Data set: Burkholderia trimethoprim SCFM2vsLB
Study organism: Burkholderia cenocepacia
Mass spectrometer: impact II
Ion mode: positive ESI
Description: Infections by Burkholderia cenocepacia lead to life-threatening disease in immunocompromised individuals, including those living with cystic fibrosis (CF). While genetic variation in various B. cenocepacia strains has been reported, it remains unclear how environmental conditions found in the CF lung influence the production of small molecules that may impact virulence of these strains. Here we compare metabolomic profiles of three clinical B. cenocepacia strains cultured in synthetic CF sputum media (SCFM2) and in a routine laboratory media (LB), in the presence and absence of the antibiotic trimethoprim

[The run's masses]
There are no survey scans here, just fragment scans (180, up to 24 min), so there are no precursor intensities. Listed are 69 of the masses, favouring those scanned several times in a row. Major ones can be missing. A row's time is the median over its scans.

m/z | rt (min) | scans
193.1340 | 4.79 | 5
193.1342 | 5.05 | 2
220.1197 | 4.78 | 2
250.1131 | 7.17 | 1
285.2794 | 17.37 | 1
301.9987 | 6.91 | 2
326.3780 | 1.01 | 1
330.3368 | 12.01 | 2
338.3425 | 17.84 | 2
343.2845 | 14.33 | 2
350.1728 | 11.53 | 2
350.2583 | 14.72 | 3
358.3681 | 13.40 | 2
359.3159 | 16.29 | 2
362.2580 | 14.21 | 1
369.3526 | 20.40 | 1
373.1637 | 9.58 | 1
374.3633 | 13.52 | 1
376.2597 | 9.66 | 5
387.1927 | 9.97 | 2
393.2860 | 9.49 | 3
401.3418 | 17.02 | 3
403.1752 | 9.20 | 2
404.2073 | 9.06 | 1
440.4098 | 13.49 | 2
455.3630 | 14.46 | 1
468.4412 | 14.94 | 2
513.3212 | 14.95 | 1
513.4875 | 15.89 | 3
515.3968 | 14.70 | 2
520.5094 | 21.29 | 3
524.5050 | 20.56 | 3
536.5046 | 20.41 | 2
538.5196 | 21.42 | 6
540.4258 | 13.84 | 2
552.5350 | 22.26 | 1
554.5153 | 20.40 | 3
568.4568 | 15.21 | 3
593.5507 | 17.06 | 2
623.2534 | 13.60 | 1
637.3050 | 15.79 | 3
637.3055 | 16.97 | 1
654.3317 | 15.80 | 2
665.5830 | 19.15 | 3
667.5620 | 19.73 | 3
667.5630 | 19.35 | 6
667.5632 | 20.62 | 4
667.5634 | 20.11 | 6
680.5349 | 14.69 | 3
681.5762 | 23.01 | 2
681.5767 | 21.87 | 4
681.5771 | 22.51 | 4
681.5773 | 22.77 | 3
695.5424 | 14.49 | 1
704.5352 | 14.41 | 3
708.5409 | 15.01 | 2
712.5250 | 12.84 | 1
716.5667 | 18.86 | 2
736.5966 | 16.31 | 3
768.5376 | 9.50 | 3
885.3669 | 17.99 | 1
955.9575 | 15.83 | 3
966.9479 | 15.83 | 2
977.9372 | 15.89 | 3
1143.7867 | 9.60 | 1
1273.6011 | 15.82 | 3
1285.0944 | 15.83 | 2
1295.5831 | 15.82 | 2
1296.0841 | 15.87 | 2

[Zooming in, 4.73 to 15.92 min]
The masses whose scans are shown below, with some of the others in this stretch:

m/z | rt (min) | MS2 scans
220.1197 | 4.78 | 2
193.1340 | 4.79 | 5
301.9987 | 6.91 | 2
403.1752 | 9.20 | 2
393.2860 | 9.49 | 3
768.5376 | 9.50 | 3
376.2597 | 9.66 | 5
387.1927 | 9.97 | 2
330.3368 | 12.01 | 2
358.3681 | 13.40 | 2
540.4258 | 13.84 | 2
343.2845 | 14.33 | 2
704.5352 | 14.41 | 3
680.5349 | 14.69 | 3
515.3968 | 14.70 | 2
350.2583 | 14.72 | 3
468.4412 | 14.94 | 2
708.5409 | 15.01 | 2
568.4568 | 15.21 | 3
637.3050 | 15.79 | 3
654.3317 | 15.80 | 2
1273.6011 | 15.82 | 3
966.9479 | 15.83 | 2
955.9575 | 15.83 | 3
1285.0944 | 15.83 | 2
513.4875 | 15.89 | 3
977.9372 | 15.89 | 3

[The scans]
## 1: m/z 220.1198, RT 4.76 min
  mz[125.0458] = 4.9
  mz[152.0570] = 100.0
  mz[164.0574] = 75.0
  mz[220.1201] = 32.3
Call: C10H14N5O+; most likely C10H13N5O as [M+H]+. No structure assigned. (p = 0.99).
Possible structures for C10H13N5O [M+H]+ (probability):
  8-oxo-isopentenyladenine, CC(C)=CCNc1ncnc2[nH]c(=O)[nH]c12 (0.42)
  6-(3-methylbut-2-enylimino)-3,5-dihydropurin-2-one, CC(C)=CCN=C1NC(=O)NC2=NC=NC21 (0.18)
  other (0.40)
Peaks:
  125.0458 C4H5N4O+
  152.0570 C5H6N5O+
  164.0574 C6H6N5O+
  220.1201 C10H14N5O+ precursor

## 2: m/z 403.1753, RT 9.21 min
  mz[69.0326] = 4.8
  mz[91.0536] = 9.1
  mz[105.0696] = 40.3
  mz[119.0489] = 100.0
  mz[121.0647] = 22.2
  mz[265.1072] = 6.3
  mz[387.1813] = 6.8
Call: C22H27O7+; most likely C22H26O7 as [M+H]+. No structure assigned. (p = 0.94). Likely class: Benzene and substituted derivatives.
Possible structures for C22H26O7 [M+H]+ (probability):
  Cc1ccc(C2OC3COC(c4ccc(CO)cc4)OC3C(C(O)CO)O2)cc1 (in silico) (0.06)
  Cc1ccc(C2OCC3OC(c4ccc(CO)cc4)OC(C(O)CO)C3O2)cc1 (in silico) (0.04)
  Cc1ccc(C(=O)OCC(O)C(O)C(O)C2COC(c3ccc(C)cc3)O2)cc1 (in silico) (0.04)
  other (0.86)
Peaks:
  69.0326 C4H5O+
  91.0536 C7H7+
  105.0696 C8H9+
  119.0489 C8H7O+
  121.0647 C8H9O+
  265.1072 C14H17O5+

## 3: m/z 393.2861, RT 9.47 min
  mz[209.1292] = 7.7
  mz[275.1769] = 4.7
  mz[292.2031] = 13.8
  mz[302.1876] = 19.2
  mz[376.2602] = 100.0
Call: Composition C21H37N4O3+; not identified further. (p = 0.97).
Peaks:
  209.1292 C11H17N2O2+
  275.1769 C16H23N2O2+
  292.2031 C16H26N3O2+
  376.2602 C21H34N3O3+

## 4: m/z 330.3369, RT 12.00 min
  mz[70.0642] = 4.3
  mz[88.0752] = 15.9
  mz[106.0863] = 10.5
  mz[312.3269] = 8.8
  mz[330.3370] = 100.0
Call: Composition C20H44NO2+; not identified further. (p = 1.00).
Peaks:
  312.3269 C20H42NO+
  330.3370 C20H44NO2+ precursor

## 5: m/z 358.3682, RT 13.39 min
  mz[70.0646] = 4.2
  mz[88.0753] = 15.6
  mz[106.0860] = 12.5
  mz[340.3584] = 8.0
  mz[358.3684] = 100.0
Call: Composition C22H48NO2+; not identified further. (p = 1.00).
Peaks:
  340.3584 C22H46NO+
  358.3684 C22H48NO2+ precursor

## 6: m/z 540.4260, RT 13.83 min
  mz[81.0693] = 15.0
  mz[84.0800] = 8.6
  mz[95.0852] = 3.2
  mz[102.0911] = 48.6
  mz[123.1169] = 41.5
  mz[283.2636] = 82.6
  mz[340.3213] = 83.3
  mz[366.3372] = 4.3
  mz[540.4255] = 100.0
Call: C31H58NO6+; most likely C31H57NO6 as [M+H]+. No structure assigned. (p = 0.96). Likely class: Fatty Acyls.
Possible structures for C31H57NO6 [M+H]+ (probability):
  CCCCCCCCCCCCCCCC(=O)OCCN1C(C)(C)CC(OC(=O)CCC(=O)O)CC1(C)C (in silico) (0.23)
  other (0.77)
Peaks:
  81.0693 C6H9+
  84.0800 C5H10N+
  102.0911 C5H12NO+
  123.1169 C9H15+
  283.2636 C18H35O2+
  340.3213 C21H42NO2+
  366.3372 C23H44NO2+
  540.4255 C31H58NO6+ precursor

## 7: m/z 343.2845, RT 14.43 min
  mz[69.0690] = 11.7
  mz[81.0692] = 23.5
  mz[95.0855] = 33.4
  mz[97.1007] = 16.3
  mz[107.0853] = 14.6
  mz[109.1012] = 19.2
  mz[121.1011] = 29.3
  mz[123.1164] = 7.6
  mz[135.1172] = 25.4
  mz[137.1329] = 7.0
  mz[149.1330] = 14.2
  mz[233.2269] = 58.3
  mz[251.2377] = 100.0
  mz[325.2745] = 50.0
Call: Lipid MG 17:1 (C20H38O4, [M+H]+); chains and positions are not fixed. (p = 0.96).
Peaks:
  69.0690 C5H9+
  81.0692 C6H9+
  95.0855 C7H11+
  97.1007 C7H13+
  107.0853 C8H11+
  109.1012 C8H13+
  121.1011 C9H13+
  123.1164 C9H15+
  135.1172 C10H15+
  137.1329 C10H17+
  149.1330 C11H17+
  233.2269 C17H29+
  251.2377 C17H31O+
  325.2745 C20H37O3+

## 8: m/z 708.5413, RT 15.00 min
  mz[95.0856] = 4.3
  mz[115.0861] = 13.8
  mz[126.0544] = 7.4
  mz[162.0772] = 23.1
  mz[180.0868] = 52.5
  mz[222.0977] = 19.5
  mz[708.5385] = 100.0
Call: Level 3: C41H73NO8 | [M+H]+ | Bacteriohopanetetrol carbapseudopentose ether or isomer | CC(CCC(O)C(O)C(O)COC1C(N)C(O)C(O)C1(O)CO)C1CCC2(C)C1CCC1(C)C2CCC2C3(C)CCCC(C)(C)C3CCC21C.
Peaks:
  95.0856 C7H11+
  126.0544 C6H8NO2+
  162.0772 C6H12NO4+
  180.0868 C6H14NO5+
  222.0977 C8H16NO6+
  708.5385 C41H74NO8+ precursor

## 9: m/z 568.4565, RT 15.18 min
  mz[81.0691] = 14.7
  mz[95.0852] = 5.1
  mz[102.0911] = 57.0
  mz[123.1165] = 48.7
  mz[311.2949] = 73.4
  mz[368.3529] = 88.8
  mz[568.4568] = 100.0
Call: C33H62NO6+; most likely C33H61NO6 as [M+H]+. No structure assigned. (p = 0.97).
Possible structures for C33H61NO6 [M+H]+ (probability):
  CCCCCCCCCCCCCCCCCC(=O)OCCN1C(C)(C)CC(OC(=O)CCC(=O)O)CC1(C)C (in silico) (0.22)
  other (0.78)
Peaks:
  81.0691 C6H9+
  95.0852 C7H11+
  102.0911 C5H12NO+
  123.1165 C9H15+
  311.2949 C20H39O2+
  368.3529 C23H46NO2+
  568.4568 C33H62NO6+ precursor

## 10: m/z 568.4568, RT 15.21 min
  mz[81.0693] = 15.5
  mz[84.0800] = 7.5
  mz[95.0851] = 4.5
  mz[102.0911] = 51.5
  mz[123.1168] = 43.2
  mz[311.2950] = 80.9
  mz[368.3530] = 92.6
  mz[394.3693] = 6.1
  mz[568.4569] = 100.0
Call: C33H62NO6+; most likely C33H61NO6 as [M+H]+. No structure assigned. (p = 0.97). Likely class: Fatty Acyls.
Possible structures for C33H61NO6 [M+H]+ (probability):
  CCCCCCCCCCCCCCCCCC(=O)OCCN1C(C)(C)CC(OC(=O)CCC(=O)O)CC1(C)C (in silico) (0.22)
  other (0.78)
Peaks:
  81.0693 C6H9+
  84.0800 C5H10N+
  95.0851 C7H11+
  102.0911 C5H12NO+
  123.1168 C9H15+
  311.2950 C20H39O2+
  368.3530 C23H46NO2+
  394.3693 C25H48NO2+
  568.4569 C33H62NO6+ precursor

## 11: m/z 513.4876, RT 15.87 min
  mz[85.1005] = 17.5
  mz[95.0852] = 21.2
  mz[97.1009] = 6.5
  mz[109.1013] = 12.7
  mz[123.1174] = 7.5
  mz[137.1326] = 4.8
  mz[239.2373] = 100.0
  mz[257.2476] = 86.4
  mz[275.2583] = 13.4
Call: Composition C32H65O4+; not identified further. (p = 1.00).
Peaks:
  85.1005 C6H13+
  95.0852 C7H11+
  97.1009 C7H13+
  109.1013 C8H13+
  123.1174 C9H15+
  137.1326 C10H17+
  239.2373 C16H31O+
  257.2476 C16H33O2+
  275.2583 C16H35O3+

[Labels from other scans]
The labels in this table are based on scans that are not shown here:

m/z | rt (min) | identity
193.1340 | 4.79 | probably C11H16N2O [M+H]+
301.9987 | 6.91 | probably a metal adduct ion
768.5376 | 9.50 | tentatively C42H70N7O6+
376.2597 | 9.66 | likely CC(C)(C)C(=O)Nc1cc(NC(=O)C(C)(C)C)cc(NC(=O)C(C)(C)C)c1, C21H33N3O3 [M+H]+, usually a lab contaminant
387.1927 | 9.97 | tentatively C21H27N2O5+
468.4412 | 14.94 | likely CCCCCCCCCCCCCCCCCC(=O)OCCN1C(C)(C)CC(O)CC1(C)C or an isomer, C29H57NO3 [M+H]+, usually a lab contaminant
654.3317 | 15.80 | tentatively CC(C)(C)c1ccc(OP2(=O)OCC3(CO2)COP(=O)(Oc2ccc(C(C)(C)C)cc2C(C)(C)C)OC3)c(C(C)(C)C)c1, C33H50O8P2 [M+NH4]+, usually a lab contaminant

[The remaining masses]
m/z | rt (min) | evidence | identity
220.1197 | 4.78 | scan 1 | probably C10H13N5O [M+H]+
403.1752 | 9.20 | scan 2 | probably C22H26O7 [M+H]+
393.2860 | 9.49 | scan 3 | C21H37N4O3+
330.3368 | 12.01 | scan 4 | C20H44NO2+
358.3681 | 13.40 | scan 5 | C22H48NO2+
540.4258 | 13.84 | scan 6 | probably C31H57NO6 [M+H]+
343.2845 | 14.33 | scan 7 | MG 17:1, C20H38O4 [M+H]+
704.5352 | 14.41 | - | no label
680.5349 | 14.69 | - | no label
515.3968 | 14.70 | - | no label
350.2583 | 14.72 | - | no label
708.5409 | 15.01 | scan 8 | tentatively Bacteriohopanetetrol carbapseudopentose ether or an isomer, C41H73NO8 [M+H]+
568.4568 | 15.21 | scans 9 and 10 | probably C33H61NO6 [M+H]+
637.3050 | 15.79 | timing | probably [M+H]+ of the molecule that gives 654.3317 (C33H50O8P2), usually a lab contaminant
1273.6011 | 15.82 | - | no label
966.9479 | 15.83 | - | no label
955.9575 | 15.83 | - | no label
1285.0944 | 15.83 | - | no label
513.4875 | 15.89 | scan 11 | C32H65O4+
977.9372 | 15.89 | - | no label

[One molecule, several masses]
- At 15.80 min, 2 masses probably come from one molecule, tentatively CC(C)(C)c1ccc(OP2(=O)OCC3(CO2)COP(=O)(Oc2ccc(C(C)(C)C)cc2C(C)(C)C)OC3)c(C(C)(C)C)c1 (C33H50O8P2), usually a lab contaminant: 654.3317 [M+NH4]+ and 637.3050 [M+H]+.